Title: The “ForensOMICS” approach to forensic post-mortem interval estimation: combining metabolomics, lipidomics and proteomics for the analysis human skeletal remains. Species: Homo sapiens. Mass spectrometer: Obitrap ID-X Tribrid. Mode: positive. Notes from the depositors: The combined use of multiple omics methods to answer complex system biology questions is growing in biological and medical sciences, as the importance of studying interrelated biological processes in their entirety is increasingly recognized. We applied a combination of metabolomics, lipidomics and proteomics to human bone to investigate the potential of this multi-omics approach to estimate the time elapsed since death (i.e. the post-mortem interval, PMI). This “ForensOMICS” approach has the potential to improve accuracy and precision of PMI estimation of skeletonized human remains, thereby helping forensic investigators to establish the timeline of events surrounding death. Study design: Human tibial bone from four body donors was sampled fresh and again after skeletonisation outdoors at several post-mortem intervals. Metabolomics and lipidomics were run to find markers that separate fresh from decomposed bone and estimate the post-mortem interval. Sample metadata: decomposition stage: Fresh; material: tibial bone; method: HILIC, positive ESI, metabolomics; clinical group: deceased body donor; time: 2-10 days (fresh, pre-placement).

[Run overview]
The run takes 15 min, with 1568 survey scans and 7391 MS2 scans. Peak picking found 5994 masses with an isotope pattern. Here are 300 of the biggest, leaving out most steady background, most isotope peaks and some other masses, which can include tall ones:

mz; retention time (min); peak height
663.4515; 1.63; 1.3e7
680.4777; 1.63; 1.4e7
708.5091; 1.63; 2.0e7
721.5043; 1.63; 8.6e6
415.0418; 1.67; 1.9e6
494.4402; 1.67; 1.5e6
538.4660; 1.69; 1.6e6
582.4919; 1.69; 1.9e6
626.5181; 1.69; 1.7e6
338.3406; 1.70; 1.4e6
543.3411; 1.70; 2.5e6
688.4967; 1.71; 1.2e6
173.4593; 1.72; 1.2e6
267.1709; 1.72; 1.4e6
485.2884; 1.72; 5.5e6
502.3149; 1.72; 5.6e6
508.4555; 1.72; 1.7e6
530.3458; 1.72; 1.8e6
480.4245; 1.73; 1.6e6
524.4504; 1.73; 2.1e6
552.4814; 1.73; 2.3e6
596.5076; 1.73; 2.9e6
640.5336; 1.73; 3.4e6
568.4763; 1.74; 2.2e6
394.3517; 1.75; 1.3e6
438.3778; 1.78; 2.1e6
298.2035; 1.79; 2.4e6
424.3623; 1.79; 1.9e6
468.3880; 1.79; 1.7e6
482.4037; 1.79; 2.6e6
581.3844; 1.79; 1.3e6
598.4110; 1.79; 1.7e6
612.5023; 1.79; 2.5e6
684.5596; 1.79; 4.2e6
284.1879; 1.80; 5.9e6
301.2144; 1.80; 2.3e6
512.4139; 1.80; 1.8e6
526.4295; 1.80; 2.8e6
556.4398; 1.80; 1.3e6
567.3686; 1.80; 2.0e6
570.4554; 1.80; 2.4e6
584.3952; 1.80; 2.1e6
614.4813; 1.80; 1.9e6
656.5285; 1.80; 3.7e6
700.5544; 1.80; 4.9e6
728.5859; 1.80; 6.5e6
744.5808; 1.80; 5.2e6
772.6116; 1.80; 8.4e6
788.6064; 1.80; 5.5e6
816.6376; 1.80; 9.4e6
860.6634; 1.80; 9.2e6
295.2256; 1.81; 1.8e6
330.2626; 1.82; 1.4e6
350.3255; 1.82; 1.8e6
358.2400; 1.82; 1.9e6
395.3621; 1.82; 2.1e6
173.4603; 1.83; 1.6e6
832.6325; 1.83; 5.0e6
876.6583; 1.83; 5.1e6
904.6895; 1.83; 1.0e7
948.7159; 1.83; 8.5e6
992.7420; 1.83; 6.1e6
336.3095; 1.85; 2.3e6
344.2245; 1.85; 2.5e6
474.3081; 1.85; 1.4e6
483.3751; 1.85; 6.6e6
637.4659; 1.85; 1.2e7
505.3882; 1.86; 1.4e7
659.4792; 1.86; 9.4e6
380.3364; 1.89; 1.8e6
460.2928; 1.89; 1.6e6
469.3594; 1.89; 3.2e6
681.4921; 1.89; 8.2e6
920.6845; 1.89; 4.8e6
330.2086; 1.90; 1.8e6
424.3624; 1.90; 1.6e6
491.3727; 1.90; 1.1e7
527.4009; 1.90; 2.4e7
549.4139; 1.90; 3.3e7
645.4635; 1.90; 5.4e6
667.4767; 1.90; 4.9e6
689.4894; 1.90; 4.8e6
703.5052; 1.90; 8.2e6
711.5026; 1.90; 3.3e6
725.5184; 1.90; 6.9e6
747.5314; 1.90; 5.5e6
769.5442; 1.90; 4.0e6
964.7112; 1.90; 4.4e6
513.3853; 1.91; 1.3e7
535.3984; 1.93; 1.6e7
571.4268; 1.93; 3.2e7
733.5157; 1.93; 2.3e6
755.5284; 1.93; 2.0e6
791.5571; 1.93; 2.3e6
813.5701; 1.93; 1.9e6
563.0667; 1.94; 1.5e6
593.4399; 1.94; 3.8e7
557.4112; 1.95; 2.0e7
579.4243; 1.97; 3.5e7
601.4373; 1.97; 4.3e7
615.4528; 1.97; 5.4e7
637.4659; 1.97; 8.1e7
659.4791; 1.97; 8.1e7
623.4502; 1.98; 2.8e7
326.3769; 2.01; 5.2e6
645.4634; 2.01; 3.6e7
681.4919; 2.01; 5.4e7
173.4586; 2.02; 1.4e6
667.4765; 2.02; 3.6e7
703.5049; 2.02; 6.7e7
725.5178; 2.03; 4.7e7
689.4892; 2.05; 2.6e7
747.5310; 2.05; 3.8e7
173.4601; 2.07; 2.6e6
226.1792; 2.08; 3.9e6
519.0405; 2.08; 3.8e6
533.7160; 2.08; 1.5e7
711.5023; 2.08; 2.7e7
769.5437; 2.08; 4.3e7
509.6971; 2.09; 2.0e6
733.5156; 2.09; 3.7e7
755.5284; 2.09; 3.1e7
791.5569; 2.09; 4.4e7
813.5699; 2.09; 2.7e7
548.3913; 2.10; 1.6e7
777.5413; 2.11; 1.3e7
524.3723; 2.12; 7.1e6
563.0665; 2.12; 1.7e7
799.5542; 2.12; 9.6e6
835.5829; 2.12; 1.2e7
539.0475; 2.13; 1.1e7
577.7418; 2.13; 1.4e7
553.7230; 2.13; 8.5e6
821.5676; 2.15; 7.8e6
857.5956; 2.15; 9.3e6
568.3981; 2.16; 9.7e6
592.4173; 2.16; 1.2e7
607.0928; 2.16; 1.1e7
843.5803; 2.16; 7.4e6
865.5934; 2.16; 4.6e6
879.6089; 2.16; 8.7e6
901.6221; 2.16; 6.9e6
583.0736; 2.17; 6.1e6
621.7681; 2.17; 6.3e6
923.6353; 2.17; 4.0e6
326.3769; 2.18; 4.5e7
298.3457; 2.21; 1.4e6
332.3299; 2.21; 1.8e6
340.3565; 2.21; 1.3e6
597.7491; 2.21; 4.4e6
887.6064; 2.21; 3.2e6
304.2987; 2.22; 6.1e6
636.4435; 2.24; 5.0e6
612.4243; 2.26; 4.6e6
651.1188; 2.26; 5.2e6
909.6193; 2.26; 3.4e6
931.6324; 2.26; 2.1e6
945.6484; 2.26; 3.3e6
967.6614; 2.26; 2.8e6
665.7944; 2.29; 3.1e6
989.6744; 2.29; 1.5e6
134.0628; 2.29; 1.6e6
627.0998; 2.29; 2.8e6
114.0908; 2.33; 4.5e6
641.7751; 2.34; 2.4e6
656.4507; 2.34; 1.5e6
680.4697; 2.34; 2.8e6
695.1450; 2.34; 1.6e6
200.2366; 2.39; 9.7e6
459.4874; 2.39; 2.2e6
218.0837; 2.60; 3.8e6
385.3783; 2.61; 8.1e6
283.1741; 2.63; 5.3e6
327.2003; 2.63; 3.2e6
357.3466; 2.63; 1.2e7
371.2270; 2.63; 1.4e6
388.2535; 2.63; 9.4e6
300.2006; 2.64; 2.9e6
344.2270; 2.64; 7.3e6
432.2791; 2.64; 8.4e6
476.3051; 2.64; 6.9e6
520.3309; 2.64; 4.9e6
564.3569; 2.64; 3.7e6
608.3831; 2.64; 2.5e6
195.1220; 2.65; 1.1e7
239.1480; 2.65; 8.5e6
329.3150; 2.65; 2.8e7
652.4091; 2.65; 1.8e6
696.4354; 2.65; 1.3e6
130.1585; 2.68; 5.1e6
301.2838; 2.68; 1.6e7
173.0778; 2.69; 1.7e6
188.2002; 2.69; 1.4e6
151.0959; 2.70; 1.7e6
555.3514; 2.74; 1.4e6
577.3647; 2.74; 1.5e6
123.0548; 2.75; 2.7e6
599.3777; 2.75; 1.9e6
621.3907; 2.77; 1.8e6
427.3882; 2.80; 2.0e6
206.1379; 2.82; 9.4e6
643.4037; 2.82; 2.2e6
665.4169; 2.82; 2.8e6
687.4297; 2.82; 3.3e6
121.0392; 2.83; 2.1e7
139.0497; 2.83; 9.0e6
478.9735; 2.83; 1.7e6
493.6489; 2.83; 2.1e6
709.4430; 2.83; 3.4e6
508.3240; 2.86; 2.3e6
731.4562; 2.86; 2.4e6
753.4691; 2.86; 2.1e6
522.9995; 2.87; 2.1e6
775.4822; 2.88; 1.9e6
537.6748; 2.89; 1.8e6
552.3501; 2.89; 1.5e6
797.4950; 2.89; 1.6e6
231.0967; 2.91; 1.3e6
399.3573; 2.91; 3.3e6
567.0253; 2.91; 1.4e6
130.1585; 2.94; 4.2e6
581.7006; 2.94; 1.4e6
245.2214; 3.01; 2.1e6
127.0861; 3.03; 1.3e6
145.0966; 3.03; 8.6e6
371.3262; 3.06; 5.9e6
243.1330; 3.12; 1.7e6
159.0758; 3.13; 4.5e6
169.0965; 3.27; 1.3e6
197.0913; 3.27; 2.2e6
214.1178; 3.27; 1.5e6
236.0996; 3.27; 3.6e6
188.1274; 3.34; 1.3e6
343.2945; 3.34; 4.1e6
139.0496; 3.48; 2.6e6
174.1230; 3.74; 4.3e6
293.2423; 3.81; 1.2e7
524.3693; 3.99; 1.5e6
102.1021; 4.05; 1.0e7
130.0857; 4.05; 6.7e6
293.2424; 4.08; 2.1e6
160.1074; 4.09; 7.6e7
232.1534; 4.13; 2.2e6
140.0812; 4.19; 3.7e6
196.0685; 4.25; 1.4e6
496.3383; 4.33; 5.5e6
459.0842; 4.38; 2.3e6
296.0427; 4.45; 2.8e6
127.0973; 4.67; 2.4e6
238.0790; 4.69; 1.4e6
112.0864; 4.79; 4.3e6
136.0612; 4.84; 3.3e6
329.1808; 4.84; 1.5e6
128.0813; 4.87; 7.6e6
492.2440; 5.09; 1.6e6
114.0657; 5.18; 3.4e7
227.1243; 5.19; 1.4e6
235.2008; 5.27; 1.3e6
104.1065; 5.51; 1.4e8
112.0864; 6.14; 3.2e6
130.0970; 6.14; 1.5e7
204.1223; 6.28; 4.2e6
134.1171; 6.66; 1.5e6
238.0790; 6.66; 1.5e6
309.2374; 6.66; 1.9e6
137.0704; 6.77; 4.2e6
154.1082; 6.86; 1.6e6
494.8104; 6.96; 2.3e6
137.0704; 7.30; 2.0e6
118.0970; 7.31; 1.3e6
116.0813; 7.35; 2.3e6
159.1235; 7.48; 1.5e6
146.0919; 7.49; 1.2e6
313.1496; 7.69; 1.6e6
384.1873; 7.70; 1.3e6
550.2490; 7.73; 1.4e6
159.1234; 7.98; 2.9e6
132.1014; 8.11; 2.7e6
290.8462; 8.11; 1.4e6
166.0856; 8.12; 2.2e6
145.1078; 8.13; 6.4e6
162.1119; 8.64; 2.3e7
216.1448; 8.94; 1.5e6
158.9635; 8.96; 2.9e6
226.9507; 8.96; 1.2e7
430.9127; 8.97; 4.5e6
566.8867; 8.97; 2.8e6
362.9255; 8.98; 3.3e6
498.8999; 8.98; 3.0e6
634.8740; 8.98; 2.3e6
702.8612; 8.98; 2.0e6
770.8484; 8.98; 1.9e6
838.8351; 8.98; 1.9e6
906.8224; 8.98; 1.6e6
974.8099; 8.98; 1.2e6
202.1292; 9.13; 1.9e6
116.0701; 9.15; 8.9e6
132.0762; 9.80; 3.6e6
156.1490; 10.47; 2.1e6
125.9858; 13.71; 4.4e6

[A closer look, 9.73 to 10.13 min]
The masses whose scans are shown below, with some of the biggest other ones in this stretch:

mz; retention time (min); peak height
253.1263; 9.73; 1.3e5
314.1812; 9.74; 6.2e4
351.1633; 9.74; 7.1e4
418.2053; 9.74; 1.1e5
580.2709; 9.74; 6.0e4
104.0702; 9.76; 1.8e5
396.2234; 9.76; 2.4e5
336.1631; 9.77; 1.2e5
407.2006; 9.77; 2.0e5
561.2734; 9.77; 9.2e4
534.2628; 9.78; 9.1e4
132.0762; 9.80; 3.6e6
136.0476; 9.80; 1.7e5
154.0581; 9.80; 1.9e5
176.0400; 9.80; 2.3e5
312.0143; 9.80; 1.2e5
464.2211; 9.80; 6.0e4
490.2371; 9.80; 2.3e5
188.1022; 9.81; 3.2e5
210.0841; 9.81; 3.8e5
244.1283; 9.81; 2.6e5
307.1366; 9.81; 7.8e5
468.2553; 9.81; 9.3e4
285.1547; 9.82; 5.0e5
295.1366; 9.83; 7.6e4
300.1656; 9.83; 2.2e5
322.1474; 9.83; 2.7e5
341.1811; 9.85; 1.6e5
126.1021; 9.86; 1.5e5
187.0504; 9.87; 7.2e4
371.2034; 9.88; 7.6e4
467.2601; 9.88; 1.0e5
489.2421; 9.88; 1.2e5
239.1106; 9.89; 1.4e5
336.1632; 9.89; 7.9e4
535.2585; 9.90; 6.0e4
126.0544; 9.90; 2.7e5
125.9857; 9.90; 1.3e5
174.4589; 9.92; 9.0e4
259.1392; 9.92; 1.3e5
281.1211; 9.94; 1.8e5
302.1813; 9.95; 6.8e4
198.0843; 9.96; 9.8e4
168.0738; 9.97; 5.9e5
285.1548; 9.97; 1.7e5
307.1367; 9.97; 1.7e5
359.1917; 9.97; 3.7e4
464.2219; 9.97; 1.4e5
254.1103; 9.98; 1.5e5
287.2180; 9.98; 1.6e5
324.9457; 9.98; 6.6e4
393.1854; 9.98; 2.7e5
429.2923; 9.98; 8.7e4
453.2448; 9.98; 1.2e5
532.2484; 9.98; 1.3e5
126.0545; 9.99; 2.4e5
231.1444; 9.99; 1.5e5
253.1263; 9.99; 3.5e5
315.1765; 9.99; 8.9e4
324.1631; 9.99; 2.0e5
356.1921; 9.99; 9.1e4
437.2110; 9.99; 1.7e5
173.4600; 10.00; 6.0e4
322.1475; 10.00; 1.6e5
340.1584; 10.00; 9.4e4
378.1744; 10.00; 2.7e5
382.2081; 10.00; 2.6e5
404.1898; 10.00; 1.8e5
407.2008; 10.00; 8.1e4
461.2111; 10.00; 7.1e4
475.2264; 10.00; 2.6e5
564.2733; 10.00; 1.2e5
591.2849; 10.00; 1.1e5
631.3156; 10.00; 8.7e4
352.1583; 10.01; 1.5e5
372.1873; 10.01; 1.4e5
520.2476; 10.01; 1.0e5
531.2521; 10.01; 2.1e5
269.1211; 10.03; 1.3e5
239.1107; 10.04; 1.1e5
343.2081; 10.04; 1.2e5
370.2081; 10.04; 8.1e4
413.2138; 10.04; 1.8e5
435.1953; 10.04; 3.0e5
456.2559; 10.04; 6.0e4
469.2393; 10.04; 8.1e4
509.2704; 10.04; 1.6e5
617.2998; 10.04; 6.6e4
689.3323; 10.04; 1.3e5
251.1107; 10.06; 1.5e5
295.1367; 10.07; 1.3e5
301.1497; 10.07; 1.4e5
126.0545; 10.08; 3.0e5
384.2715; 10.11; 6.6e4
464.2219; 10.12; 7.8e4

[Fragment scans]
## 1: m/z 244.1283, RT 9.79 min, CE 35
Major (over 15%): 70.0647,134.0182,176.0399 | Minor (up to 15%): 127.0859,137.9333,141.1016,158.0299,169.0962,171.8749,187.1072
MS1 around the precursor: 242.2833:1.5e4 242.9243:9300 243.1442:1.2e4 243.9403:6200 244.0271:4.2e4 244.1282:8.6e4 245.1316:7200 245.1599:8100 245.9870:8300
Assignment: C10H18N3O4+; most likely C10H17N3O4 as [M+H]+. No structure assigned.
Fragment ions:
- 70.0647 C4H8N+ (loss of C6H10N2O4)
- 127.0859 C6H11N2O+ (loss of C4H7NO3)
- 141.1016 C7H13N2O+ (loss of C3H5NO3)
- 169.0962 C8H13N2O2+ (loss of C2H5NO2)
Structure candidates for C10H17N3O4 [M+H]+, most likely first:
- Gly-Pro-Ala, CC(NC(=O)C1CCCN1C(=O)CN)C(=O)O 21%
- Pro-Ala-Gly, CC(NC(=O)C1CCCN1)C(=O)NCC(=O)O 5%
- not listed 74%

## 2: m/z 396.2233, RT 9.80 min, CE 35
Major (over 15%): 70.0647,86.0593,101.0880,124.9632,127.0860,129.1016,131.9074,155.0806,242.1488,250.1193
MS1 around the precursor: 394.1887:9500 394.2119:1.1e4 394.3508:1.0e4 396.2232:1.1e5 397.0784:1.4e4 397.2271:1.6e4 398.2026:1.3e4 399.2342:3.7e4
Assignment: C18H30N5O5+; most likely C18H29N5O5 as [M+H]+. No structure assigned. Likely class: Carboxylic acids and derivatives.
Fragment ions:
- 70.0647 C4H8N+
- 86.0593 C4H8NO+
- 127.0860 C6H11N2O+
- 129.1016 C6H13N2O+
- 155.0806 C7H11N2O2+
- 242.1488 C11H20N3O3+ (loss of C7H10N2O2)
Structure candidates for C18H29N5O5 [M+H]+, most likely first:
- NCC(=O)N1CCCC1C(=O)N1CC(O)CC1C(=O)NCC(=O)N1CCCC1 (in silico) 15%
- not listed 85%

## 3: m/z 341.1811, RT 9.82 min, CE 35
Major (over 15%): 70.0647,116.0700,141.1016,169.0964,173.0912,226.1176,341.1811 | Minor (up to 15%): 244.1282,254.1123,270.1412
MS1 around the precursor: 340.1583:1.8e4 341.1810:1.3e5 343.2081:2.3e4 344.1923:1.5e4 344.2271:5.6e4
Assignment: C15H25N4O5+; most likely C15H24N4O5 as [M+H]+. No structure assigned. Likely class: Polypeptides.
Fragment ions:
- 70.0647 C4H8N+
- 116.0700 C5H10NO2+
- 141.1016 C7H13N2O+
- 169.0964 C8H13N2O2+ (loss of C7H12N2O3)
- 173.0912 C7H13N2O3+ (loss of C8H12N2O2)
- 226.1176 C10H16N3O3+ (loss of C5H9NO2)
- 244.1282 C10H18N3O4+ (loss of C5H7NO)
- 254.1123 C11H16N3O4+ (loss of C4H9NO)
- 341.1811 C15H25N4O5+ (precursor)
Structure candidates for C15H24N4O5 [M+H]+, most likely first:
- CC(NC(=O)C1CCCN1)C(=O)NCC(=O)N1CCCC1C(=O)O (in silico) 23%
- not listed 77%

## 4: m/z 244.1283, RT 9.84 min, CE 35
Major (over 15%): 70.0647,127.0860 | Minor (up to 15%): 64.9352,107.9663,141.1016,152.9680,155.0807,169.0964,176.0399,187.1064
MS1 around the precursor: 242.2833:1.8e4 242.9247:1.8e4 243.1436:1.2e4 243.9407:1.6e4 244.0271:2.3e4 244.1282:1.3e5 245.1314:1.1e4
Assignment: C10H18N3O4+; most likely C10H17N3O4 as [M+H]+. No structure assigned.
Fragment ions:
- 70.0647 C4H8N+ (loss of C6H10N2O4)
- 127.0860 C6H11N2O+ (loss of C4H7NO3)
- 141.1016 C7H13N2O+ (loss of C3H5NO3)
- 155.0807 C7H11N2O2+ (loss of C3H7NO2)
- 187.1064 C8H15N2O3+ (loss of C2H3NO)
Structure candidates for C10H17N3O4 [M+H]+, most likely first:
- Gly-Pro-Ala, CC(NC(=O)C1CCCN1C(=O)CN)C(=O)O 21%
- Pro-Ala-Gly, CC(NC(=O)C1CCCN1)C(=O)NCC(=O)O 5%
- not listed 74%

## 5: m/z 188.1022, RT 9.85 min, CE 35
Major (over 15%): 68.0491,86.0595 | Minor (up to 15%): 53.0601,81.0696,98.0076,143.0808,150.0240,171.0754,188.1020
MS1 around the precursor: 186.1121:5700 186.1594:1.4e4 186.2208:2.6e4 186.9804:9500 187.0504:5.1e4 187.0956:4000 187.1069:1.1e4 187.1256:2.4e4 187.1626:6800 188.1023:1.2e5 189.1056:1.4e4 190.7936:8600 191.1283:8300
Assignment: Composition C7H14N3O3+; not identified further. Likely class: Carboxylic acids and derivatives.
Fragment ions:
- 68.0491 C4H6N+ (loss of C3H8N2O3)
- 86.0595 C4H8NO+ (loss of C3H6N2O2)
- 143.0808 C6H11N2O2+ (loss of CH3NO)
- 171.0754 C7H11N2O3+ (loss of NH3)
- 188.1020 C7H14N3O3+ (precursor)

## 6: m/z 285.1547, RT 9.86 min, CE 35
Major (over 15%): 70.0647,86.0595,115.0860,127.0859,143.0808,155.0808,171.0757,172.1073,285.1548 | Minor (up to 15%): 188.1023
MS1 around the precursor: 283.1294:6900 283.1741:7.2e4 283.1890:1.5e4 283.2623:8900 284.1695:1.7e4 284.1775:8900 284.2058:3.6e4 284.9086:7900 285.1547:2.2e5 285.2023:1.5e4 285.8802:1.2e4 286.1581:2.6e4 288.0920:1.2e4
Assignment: C12H21N4O4+; most likely C12H20N4O4 as [M+H]+. No structure assigned. Likely class: Carboxylic acids and derivatives.
Fragment ions:
- 70.0647 C4H8N+
- 86.0595 C4H8NO+ (loss of C8H13N3O3)
- 115.0860 C5H11N2O+ (loss of C7H10N2O3)
- 127.0859 C6H11N2O+ (loss of C6H10N2O3)
- 143.0808 C6H11N2O2+ (loss of C6H10N2O2)
- 155.0808 C7H11N2O2+ (loss of C5H10N2O2)
- 171.0757 C7H11N2O3+ (loss of C5H10N2O)
- 172.1073 C7H14N3O2+ (loss of C5H7NO2)
- 188.1023 C7H14N3O3+ (loss of C5H7NO)
- 285.1548 C12H21N4O4+ (precursor)
Structure candidates for C12H20N4O4 [M+H]+, most likely first:
- NC(=O)C1CCCN1C(=O)CNC(=O)C1CC(O)CN1 (in silico) 21%
- not listed 79%

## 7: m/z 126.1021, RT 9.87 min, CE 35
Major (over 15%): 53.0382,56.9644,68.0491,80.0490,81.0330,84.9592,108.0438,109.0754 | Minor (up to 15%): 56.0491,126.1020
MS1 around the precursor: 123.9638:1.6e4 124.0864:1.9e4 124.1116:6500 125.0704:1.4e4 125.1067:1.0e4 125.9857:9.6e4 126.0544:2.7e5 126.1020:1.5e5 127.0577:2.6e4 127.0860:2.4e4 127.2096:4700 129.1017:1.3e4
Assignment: C6H12N3+; most likely C6H11N3 as [M+H]+. No structure assigned.
Fragment ions:
- 53.0382 C4H5+ (loss of C2H7N3)
- 56.0491 C3H6N+ (loss of C3H6N2)
- 68.0491 C4H6N+ (loss of C2H6N2)
- 80.0490 C5H6N+ (loss of CH6N2)
- 109.0754 C6H9N2+ (loss of NH3)
- 126.1020 C6H12N3+ (precursor)
Structure candidates for C6H11N3 [M+H]+, most likely first:
- 1-Methylhistamine, Cn1cnc(CCN)c1 17%
- 4-Methylhistamine, Cc1[nH]cnc1CCN 14%
- 2-(2-methyl-1H-imidazol-5-yl)ethanamine, Cc1ncc(CCN)[nH]1 10%
- not listed 59%

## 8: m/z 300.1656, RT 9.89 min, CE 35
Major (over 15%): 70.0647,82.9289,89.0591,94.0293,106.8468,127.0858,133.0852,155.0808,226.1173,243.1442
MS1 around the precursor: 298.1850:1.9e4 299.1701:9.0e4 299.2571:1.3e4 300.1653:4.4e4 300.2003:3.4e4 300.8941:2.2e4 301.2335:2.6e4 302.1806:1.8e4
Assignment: C12H22N5O4+; most likely C12H21N5O4 as [M+H]+. No structure assigned. Likely class: Polypeptides.
Fragment ions:
- 70.0647 C4H8N+
- 89.0591 C4H9O2+
- 127.0858 C6H11N2O+ (loss of C6H11N3O3)
- 133.0852 C6H13O3+ (loss of C6H9N5O)
- 155.0808 C7H11N2O2+ (loss of C5H11N3O2)
- 226.1173 C10H16N3O3+ (loss of C2H6N2O)
- 243.1442 C10H19N4O3+ (loss of C2H3NO)
Structure candidates for C12H21N5O4 [M+H]+, most likely first:
- CC(NC(=O)C1CCCN1C(=O)CN)C(=O)NCC(N)=O (in silico) 21%
- not listed 79%

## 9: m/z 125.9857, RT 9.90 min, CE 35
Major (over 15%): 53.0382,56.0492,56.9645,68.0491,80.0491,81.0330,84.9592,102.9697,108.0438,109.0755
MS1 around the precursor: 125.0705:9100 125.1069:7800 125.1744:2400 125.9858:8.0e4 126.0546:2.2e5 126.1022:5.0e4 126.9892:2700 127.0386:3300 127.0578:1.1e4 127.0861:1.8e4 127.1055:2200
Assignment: Unknown. The spectrum may be mixed.

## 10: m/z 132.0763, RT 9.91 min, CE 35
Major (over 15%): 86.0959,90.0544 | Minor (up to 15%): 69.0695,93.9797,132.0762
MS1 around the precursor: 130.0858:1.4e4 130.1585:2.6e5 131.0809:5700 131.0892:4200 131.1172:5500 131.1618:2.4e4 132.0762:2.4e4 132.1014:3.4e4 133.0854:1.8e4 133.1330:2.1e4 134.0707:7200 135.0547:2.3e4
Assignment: Composition C4H10N3O2+; not identified further. Much of the strong signal is not assigned to this ion. The spectrum may be mixed.

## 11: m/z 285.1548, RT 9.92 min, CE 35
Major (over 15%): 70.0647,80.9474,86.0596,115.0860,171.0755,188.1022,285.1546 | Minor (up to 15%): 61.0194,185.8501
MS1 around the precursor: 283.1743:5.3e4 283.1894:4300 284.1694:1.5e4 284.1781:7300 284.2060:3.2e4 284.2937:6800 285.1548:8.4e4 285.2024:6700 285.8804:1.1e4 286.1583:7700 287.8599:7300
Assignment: C12H21N4O4+; most likely C12H20N4O4 as [M+H]+. No structure assigned. Likely class: Carboxylic acids and derivatives.
Fragment ions:
- 70.0647 C4H8N+
- 86.0596 C4H8NO+ (loss of C8H13N3O3)
- 115.0860 C5H11N2O+ (loss of C7H10N2O3)
- 171.0755 C7H11N2O3+ (loss of C5H10N2O)
- 188.1022 C7H14N3O3+ (loss of C5H7NO)
- 285.1546 C12H21N4O4+ (precursor)
Structure candidates for C12H20N4O4 [M+H]+, most likely first:
- NC(=O)CNC(=O)C1CC(O)CN1C(=O)C1CCCN1 (in silico) 21%
- not listed 79%

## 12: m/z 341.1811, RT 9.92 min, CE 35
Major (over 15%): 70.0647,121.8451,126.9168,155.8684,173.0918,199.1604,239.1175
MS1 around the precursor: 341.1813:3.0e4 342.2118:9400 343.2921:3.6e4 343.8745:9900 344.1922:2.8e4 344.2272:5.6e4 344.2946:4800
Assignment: Composition C15H25N4O5+; not identified further. This scan alone may not settle the call.

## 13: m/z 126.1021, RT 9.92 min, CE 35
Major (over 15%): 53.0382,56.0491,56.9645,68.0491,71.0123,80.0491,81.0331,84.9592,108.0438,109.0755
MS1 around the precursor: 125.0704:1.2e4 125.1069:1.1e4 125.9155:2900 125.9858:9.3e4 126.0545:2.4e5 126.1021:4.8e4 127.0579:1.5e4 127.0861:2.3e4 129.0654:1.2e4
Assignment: C6H12N3+; most likely C6H11N3 as [M+H]+. No structure assigned. The spectrum may be mixed.

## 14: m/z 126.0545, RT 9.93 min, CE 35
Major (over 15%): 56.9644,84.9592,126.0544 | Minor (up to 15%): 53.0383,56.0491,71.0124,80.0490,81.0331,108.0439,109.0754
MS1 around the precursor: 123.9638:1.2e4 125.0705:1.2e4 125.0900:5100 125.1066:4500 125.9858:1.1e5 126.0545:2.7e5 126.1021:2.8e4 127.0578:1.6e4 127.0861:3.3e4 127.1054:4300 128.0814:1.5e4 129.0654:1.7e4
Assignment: C6H8NO2+; most likely C6H7NO2 as [M+H]+. No structure assigned.
Fragment ions:
- 53.0383 C4H5+ (loss of C2H3NO2)
- 56.0491 C3H6N+ (loss of C3H2O2)
- 71.0124 C3H3O2+ (loss of C3H5N)
- 80.0490 C5H6N+ (loss of CH2O2)
- 81.0331 C5H5O+ (loss of CH3NO)
- 108.0439 C6H6NO+ (loss of H2O)
- 126.0544 C6H8NO2+ (precursor)
Structure candidates for C6H7NO2 [M+H]+, most likely first:
- 7-methyl-4H-1,4-oxazepin-5-one, CC1=CC(=O)NC=CO1 9%
- 2-methyl-4H-1,4-oxazepin-5-one, CC1=CNC(=O)C=CO1 6%
- Cc1occc(=O)c1N (in silico) 4%
- 2-methyl-1,4-oxazepin-6-ol, CC1=CN=CC(O)=CO1 3%
- Cc1c(N)occc1=O (in silico) 3%
- not listed 75%

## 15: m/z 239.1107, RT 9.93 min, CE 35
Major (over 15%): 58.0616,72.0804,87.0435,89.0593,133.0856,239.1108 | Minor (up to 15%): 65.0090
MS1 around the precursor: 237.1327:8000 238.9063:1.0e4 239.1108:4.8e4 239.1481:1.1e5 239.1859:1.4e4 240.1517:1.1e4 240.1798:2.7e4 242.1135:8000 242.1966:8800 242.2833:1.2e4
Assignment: Ranked ion formulas (unconfirmed): C8H16N4NaO3+ 0.13. The spectrum may be mixed.

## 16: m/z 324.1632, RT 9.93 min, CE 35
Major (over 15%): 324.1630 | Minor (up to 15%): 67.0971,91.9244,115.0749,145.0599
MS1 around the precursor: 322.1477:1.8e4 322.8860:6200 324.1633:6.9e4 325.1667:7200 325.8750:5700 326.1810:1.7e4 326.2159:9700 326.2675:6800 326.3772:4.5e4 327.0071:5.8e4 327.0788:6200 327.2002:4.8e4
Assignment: Composition C12H23N5NaO4+; not identified further. Another ion of the same compound would help confirm this.
Fragment ions:
- 115.0749 C6H11O2+
- 145.0599 C5H9N2O3+ (loss of C7H14N3NaO)
- 324.1630 C12H23N5NaO4+ (precursor)

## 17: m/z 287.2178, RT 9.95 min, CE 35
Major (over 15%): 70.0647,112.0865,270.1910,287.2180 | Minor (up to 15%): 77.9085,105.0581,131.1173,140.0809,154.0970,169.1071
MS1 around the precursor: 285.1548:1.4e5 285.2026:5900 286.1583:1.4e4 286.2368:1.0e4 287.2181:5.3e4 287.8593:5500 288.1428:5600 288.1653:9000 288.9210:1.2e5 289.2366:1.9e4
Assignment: C12H27N6O2+; most likely C12H26N6O2 as [M+H]+. No structure assigned. Likely class: Carboxylic acids and derivatives.
Fragment ions:
- 70.0647 C4H8N+
- 112.0865 C5H10N3+ (loss of C7H17N3O2)
- 131.1173 C6H15N2O+ (loss of C6H12N4O)
- 140.0809 C6H10N3O+ (loss of C6H17N3O)
- 154.0970 C7H12N3O+ (loss of C5H15N3O)
- 169.1071 C7H13N4O+ (loss of C5H14N2O)
- 270.1910 C12H24N5O2+ (loss of NH3)
- 287.2180 C12H27N6O2+ (precursor)
Structure candidates for C12H26N6O2 [M+H]+, most likely first:
- CC(C)CNC(=O)CNC(=O)C(N)CCCN=C(N)N (in silico) 19%
- not listed 81%

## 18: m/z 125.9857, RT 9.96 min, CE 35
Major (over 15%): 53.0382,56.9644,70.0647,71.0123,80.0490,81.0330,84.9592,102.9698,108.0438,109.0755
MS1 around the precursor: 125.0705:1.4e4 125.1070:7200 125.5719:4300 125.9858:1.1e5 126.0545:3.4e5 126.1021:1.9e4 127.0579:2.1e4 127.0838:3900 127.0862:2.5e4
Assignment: No annotation. The spectrum may be mixed.

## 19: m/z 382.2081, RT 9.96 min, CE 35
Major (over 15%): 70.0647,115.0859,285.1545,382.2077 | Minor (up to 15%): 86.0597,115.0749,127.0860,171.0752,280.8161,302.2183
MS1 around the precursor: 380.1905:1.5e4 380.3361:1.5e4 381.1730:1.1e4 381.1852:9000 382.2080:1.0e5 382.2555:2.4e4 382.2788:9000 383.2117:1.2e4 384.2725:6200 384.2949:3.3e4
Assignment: C17H28N5O5+; most likely C17H27N5O5 as [M+H]+. No structure assigned.
Fragment ions:
- 70.0647 C4H8N+
- 86.0597 C4H8NO+
- 115.0749 C6H11O2+
- 115.0859 C5H11N2O+
- 127.0860 C6H11N2O+
- 171.0752 C7H11N2O3+
- 285.1545 C12H21N4O4+ (loss of C5H7NO)
- 382.2077 C17H28N5O5+ (precursor)
Structure candidates for C17H27N5O5 [M+H]+, most likely first:
- NC(=O)C1CCCN1C(=O)CNC(=O)C1CC(O)CN1C(=O)C1CCCN1 (in silico) 16%
- not listed 84%

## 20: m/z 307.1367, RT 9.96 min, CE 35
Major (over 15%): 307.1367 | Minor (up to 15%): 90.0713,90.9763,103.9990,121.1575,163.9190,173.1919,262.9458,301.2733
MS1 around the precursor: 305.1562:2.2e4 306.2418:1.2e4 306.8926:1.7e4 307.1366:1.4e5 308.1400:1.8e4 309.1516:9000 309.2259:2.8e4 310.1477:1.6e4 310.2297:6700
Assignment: Tentative composition C12H20N4NaO4+. This scan alone may not settle the call.

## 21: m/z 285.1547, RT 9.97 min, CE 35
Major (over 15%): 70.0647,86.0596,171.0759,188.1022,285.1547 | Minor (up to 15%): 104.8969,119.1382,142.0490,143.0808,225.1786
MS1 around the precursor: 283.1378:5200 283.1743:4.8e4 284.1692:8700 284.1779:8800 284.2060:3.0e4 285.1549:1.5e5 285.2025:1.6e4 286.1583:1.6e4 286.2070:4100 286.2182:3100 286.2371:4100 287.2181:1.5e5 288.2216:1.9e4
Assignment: Composition C12H21N4O4+; not identified further. Likely class: Carboxylic acids and derivatives.
Fragment ions:
- 70.0647 C4H8N+
- 86.0596 C4H8NO+ (loss of C8H13N3O3)
- 142.0490 C6H8NO3+ (loss of C6H13N3O)
- 143.0808 C6H11N2O2+ (loss of C6H10N2O2)
- 171.0759 C7H11N2O3+ (loss of C5H10N2O)
- 188.1022 C7H14N3O3+ (loss of C5H7NO)
- 285.1547 C12H21N4O4+ (precursor)

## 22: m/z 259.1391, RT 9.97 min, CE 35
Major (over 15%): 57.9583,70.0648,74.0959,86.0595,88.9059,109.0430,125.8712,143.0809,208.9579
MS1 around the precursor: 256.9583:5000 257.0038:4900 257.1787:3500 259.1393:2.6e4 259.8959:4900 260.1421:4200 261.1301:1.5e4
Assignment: C10H19N4O4+; most likely C10H18N4O4 as [M+H]+. No structure assigned. Likely class: Carboxylic acids and derivatives. This scan alone may not settle the call.
Fragment ions:
- 70.0648 C4H8N+ (loss of C6H11N3O4)
- 74.0959 C4H12N+ (loss of C6H7N3O4)
- 86.0595 C4H8NO+ (loss of C6H11N3O3)
- 143.0809 C6H11N2O2+ (loss of C4H8N2O2)
Structure candidates for C10H18N4O4 [M+H]+, most likely first:
- CC(NC(=O)C1CC(O)CN1C(=O)CN)C(N)=O (in silico) 13%
- CC(NC(=O)CNC(=O)C1CC(O)CN1)C(N)=O (in silico) 3%
- not listed 84%

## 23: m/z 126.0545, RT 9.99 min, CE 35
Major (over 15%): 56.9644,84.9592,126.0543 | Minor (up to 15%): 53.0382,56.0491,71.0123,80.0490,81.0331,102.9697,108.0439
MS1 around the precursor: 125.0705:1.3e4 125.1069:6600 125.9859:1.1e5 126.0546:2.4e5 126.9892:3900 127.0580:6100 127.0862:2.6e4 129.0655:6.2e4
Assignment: C6H8NO2+; most likely C6H7NO2 as [M+H]+. No structure assigned.

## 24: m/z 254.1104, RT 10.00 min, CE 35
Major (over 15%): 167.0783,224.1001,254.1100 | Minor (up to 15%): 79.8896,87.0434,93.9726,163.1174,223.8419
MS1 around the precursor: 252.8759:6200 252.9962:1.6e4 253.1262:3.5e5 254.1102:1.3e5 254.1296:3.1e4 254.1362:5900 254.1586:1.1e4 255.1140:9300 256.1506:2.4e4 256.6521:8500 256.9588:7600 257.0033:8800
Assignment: Composition C9H17N3NaO4+; not identified further.
Fragment ions:
- 87.0434 C4H7O2+ (loss of C5H10N3NaO2)
- 167.0783 C6H12N2NaO2+ (loss of C3H5NO2)
- 224.1001 C8H15N3NaO3+ (loss of CH2O)
- 254.1100 C9H17N3NaO4+ (precursor)

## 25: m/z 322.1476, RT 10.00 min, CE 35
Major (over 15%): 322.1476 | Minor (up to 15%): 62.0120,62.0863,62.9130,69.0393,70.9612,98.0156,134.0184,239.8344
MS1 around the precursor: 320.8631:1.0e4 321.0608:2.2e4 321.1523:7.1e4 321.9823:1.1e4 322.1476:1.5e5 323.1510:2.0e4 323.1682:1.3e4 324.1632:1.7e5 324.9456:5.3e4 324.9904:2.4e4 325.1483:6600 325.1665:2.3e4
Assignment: Tentative composition C12H21N5NaO4+. This scan alone may not settle the call.

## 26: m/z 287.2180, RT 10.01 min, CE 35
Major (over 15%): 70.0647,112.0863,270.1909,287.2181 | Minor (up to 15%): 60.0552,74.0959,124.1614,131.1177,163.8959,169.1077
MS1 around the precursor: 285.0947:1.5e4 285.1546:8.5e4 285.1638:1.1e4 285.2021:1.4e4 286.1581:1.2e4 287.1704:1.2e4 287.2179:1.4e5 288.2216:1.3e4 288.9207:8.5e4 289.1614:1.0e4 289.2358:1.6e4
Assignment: C12H27N6O2+; most likely C12H26N6O2 as [M+H]+. No structure assigned. Likely class: Carboxylic acids and derivatives.
Fragment ions:
- 70.0647 C4H8N+
- 74.0959 C4H12N+
- 112.0863 C5H10N3+ (loss of C7H17N3O2)
- 131.1177 C6H15N2O+ (loss of C6H12N4O)
- 169.1077 C7H13N4O+ (loss of C5H14N2O)
- 270.1909 C12H24N5O2+ (loss of NH3)
- 287.2181 C12H27N6O2+ (precursor)
Structure candidates for C12H26N6O2 [M+H]+, most likely first:
- CC(C)CNC(=O)CNC(=O)C(N)CCCN=C(N)N (in silico) 19%
- not listed 81%

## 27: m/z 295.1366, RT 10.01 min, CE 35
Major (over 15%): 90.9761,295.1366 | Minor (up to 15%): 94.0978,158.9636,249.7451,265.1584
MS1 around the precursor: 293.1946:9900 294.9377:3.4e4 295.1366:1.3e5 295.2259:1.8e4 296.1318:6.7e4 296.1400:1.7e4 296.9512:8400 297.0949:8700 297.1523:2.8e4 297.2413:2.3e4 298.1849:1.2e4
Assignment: Tentative composition C11H20N4NaO4+. Another ion of the same compound would help confirm this.

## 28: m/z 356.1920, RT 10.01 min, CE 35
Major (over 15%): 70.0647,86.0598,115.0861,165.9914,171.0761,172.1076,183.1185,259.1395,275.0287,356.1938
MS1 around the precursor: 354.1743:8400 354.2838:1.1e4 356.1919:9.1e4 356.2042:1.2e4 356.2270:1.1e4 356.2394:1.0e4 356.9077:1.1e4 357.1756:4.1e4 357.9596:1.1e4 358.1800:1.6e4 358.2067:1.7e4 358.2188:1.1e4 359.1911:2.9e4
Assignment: Unassigned.

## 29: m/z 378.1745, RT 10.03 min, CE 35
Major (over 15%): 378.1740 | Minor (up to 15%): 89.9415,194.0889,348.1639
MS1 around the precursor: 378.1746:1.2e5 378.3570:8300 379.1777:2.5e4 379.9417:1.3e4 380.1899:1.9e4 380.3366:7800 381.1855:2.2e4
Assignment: Tentative composition C15H25N5NaO5+. Another ion of the same compound would help confirm this.

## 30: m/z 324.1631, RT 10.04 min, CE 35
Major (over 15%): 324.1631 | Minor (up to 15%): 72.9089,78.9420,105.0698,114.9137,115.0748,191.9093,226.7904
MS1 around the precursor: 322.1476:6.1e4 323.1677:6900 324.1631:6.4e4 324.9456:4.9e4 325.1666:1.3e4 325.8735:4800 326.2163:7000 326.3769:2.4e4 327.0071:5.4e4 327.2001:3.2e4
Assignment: Tentative composition C12H23N5NaO4+. Another ion of the same compound would help confirm this.

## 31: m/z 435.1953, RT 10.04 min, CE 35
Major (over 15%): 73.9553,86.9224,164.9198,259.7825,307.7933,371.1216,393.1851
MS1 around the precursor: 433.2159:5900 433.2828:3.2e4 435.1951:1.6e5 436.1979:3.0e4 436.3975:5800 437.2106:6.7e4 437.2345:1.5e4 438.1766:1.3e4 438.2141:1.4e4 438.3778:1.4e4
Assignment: Tentative composition C17H28N6NaO6+. Another ion of the same compound would help confirm this. Much of the strong signal is not assigned to this ion.

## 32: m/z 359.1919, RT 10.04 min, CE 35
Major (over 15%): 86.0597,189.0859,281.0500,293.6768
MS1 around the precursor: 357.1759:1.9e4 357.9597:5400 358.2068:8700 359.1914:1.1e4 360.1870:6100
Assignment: C15H27N4O6+; most likely C15H26N4O6 as [M+H]+. No structure assigned. Likely class: Carboxylic acids and derivatives. This scan alone may not settle the call.
Fragment ions:
- 86.0597 C4H8NO+
- 189.0859 C7H13N2O4+ (loss of C8H14N2O2)
Structure candidates for C15H26N4O6 [M+H]+, most likely first:
- CC(C)CC(NC(=O)CN)C(=O)N1CC(O)CC1C(=O)NCC(=O)O (in silico) 8%
- CCC(C)C(NC(=O)CN)C(=O)N1CC(O)CC1C(=O)NCC(=O)O (in silico) 3%
- not listed 89%

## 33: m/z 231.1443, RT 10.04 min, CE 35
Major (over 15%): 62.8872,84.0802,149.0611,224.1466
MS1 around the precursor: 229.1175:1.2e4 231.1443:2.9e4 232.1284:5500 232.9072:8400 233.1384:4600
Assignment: C9H19N4O3+; most likely C9H18N4O3 as [M+H]+. No structure assigned. This scan alone may not settle the call.
Fragment ions:
- 84.0802 C5H10N+ (loss of C4H9N3O3)

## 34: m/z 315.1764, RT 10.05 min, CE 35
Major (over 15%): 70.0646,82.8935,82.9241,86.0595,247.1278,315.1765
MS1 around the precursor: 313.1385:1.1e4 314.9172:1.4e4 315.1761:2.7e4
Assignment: Tentative composition C12H23N6O4+. This scan alone may not settle the call.

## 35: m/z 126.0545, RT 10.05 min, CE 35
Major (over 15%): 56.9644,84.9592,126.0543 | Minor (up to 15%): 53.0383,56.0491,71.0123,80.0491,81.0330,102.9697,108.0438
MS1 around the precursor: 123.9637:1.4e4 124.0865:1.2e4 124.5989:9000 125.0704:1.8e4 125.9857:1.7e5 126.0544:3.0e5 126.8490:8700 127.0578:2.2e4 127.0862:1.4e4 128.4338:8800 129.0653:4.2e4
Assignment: C6H8NO2+; most likely C6H7NO2 as [M+H]+. No structure assigned.

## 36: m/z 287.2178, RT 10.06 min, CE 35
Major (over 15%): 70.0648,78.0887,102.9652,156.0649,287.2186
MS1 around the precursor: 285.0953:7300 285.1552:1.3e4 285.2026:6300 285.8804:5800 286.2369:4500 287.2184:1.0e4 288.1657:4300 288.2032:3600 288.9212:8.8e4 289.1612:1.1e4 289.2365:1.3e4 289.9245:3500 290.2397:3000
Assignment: Composition C12H27N6O2+; not identified further. This scan alone may not settle the call.

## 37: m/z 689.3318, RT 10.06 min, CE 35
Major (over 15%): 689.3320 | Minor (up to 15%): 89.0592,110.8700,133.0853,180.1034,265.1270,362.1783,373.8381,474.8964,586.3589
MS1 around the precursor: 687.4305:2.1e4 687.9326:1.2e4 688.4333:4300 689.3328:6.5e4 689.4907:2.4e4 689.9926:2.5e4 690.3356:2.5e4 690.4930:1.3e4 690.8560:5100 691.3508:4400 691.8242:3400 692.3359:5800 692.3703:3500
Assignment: Ranked ion formulas (unconfirmed): C35H56NaO8P2+ 0.21.

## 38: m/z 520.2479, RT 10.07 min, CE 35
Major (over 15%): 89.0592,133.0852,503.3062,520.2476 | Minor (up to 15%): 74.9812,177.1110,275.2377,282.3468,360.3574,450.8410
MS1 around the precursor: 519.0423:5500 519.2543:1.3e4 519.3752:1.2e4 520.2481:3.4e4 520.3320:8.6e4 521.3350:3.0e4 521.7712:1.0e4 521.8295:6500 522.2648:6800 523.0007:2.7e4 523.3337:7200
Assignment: No annotation. The spectrum may be mixed.

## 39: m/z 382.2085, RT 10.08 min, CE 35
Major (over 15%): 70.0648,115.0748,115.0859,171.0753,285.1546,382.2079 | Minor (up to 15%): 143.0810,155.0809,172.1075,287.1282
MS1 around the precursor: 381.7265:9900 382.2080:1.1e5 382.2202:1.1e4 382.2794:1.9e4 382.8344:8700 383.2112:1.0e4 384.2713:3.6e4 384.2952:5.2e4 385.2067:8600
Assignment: C17H28N5O5+; most likely C17H27N5O5 as [M+H]+. No structure assigned.
Fragment ions:
- 70.0648 C4H8N+
- 115.0748 C6H11O2+
- 115.0859 C5H11N2O+
- 143.0810 C6H11N2O2+
- 155.0809 C7H11N2O2+
- 171.0753 C7H11N2O3+
- 172.1075 C7H14N3O2+
- 285.1546 C12H21N4O4+ (loss of C5H7NO)
- 382.2079 C17H28N5O5+ (precursor)
Structure candidates for C17H27N5O5 [M+H]+, most likely first:
- NC(=O)C1CCCN1C(=O)CNC(=O)C1CC(O)CN1C(=O)C1CCCN1 (in silico) 16%
- not listed 84%

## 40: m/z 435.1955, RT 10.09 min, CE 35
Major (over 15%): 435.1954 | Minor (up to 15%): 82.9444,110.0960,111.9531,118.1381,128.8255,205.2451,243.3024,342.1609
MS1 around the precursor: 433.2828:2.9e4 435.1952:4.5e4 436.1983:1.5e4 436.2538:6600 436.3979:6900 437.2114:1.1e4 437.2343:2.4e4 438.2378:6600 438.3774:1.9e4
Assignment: Tentative composition C17H28N6NaO6+. Another ion of the same compound would help confirm this.

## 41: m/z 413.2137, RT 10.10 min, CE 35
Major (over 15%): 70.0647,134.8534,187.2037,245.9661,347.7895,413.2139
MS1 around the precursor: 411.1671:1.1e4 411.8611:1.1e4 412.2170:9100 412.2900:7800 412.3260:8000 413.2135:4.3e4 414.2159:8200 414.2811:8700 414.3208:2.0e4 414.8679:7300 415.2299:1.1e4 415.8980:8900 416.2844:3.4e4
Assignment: Tentative composition C17H29N6O6+. This scan alone may not settle the call.

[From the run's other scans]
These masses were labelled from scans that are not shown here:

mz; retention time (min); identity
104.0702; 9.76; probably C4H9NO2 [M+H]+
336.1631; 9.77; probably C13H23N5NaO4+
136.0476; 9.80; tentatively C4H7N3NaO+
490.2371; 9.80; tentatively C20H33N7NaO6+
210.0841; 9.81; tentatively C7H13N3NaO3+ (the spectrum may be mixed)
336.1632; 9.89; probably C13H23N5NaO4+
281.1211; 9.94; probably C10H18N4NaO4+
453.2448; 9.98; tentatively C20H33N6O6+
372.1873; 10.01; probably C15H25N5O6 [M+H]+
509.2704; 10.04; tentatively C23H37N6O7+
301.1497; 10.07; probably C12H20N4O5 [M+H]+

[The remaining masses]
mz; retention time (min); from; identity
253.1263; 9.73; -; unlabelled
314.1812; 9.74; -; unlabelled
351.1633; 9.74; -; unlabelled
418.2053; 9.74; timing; probably [M+Na]+ of the molecule that gives 396.2234 (C18H29N5O5)
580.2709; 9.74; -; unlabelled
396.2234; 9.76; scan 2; probably C18H29N5O5 [M+H]+
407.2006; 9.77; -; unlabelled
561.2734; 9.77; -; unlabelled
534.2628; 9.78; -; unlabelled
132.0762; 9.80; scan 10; probably C4H10N3O2+ (the spectrum may be mixed), which with 154.0581 and 176.0400 fits [M+H]+ of C4H9N3O2
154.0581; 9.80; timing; probably [M+Na]+ of the molecule that gives 132.0762 (C4H9N3O2)
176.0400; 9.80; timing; probably [M+2Na-H]+ of the molecule that gives 132.0762 (C4H9N3O2)
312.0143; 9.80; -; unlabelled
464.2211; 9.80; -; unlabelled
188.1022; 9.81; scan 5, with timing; C7H14N3O3+, probably an in-source fragment of the molecule that gives 285.1547 (C12H20N4O4)
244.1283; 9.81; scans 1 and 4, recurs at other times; probably C10H17N3O4 [M+H]+ (perhaps background, or a peak's tail)
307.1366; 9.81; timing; probably [M+Na]+ of the molecule that gives 285.1547 (C12H20N4O4)
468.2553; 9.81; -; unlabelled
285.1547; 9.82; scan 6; probably C12H20N4O4 [M+H]+
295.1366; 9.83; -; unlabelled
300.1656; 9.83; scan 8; probably C12H21N5O4 [M+H]+
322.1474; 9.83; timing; probably [M+Na]+ of the molecule that gives 300.1656 (C12H21N5O4)
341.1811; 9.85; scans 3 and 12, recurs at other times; probably C15H24N4O5 [M+H]+ (perhaps background, or a peak's tail)
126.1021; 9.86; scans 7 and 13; probably C6H11N3 [M+H]+
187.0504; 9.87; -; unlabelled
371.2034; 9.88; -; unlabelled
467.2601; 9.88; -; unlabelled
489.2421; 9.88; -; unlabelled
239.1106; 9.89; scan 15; unlabelled
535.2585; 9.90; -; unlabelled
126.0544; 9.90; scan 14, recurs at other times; probably C6H7NO2 [M+H]+ (perhaps background, or a peak's tail)
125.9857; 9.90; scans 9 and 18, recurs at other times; unlabelled (perhaps background, or a peak's tail)
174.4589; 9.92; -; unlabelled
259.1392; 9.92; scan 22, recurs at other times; probably C10H18N4O4 [M+H]+ (perhaps background, or a peak's tail)
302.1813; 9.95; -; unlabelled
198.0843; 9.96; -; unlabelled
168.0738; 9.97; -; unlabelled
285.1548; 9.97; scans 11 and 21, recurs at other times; probably C12H20N4O4 [M+H]+ (perhaps background, or a peak's tail)
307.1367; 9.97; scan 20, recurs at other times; tentatively C12H20N4NaO4+ (perhaps background, or a peak's tail)
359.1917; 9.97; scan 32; probably C15H26N4O6 [M+H]+
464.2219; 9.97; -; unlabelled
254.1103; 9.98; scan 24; C9H17N3NaO4+
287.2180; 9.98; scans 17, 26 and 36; probably C12H26N6O2 [M+H]+
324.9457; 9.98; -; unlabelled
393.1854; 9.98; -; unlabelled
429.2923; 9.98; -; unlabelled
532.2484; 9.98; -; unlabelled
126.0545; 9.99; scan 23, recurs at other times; probably C6H7NO2 [M+H]+ (perhaps background, or a peak's tail)
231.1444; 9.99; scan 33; probably C9H18N4O3 [M+H]+
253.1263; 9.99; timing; probably [M+Na]+ of the molecule that gives 231.1444 (C9H18N4O3)
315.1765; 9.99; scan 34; tentatively C12H23N6O4+
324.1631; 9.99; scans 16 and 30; probably C12H23N5NaO4+
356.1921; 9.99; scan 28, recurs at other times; unlabelled (perhaps background, or a peak's tail)
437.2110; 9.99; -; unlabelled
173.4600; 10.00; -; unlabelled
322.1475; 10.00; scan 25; tentatively C12H21N5NaO4+
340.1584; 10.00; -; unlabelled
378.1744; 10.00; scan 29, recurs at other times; tentatively C15H25N5NaO5+ (perhaps background, or a peak's tail)
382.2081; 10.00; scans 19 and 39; probably C17H27N5O5 [M+H]+
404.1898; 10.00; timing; probably [M+Na]+ of the molecule that gives 382.2081 (C17H27N5O5)
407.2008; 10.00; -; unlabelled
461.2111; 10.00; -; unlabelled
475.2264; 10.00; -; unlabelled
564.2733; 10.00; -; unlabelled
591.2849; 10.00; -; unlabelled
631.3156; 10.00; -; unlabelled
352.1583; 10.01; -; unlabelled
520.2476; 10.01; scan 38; unlabelled
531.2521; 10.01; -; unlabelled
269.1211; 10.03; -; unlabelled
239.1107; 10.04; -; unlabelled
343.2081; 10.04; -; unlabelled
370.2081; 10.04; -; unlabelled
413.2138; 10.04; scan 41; tentatively C17H29N6O6+
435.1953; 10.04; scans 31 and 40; tentatively C17H28N6NaO6+ (the spectrum may be mixed)
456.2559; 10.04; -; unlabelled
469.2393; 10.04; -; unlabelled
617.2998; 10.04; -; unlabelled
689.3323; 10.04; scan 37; unlabelled
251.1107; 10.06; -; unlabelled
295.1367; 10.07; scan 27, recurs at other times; tentatively C11H20N4NaO4+ (perhaps background, or a peak's tail)
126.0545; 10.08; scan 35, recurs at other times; probably C6H7NO2 [M+H]+ (perhaps background, or a peak's tail)
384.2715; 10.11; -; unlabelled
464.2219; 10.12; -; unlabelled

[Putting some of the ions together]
- At 9.76 min, 2 masses probably come from one molecule, C18H29N5O5: 396.2234 [M+H]+ and 418.2053 [M+Na]+.
- At 9.80 min, 3 masses probably come from one molecule, C4H9N3O2: 132.0762 [M+H]+, 154.0581 [M+Na]+ and 176.0400 [M+2Na-H]+.
- At 9.82 min, 3 masses probably come from one molecule, C12H20N4O4: 285.1547 [M+H]+, 307.1366 [M+Na]+ and 188.1022 fragment.
- At 9.83 min, 2 masses probably come from one molecule, C12H21N5O4: 300.1656 [M+H]+ and 322.1474 [M+Na]+.
- At 9.99 min, 2 masses probably come from one molecule, C9H18N4O3: 231.1444 [M+H]+ and 253.1263 [M+Na]+.
- At 10.00 min, 2 masses probably come from one molecule, C17H27N5O5: 382.2081 [M+H]+ and 404.1898 [M+Na]+.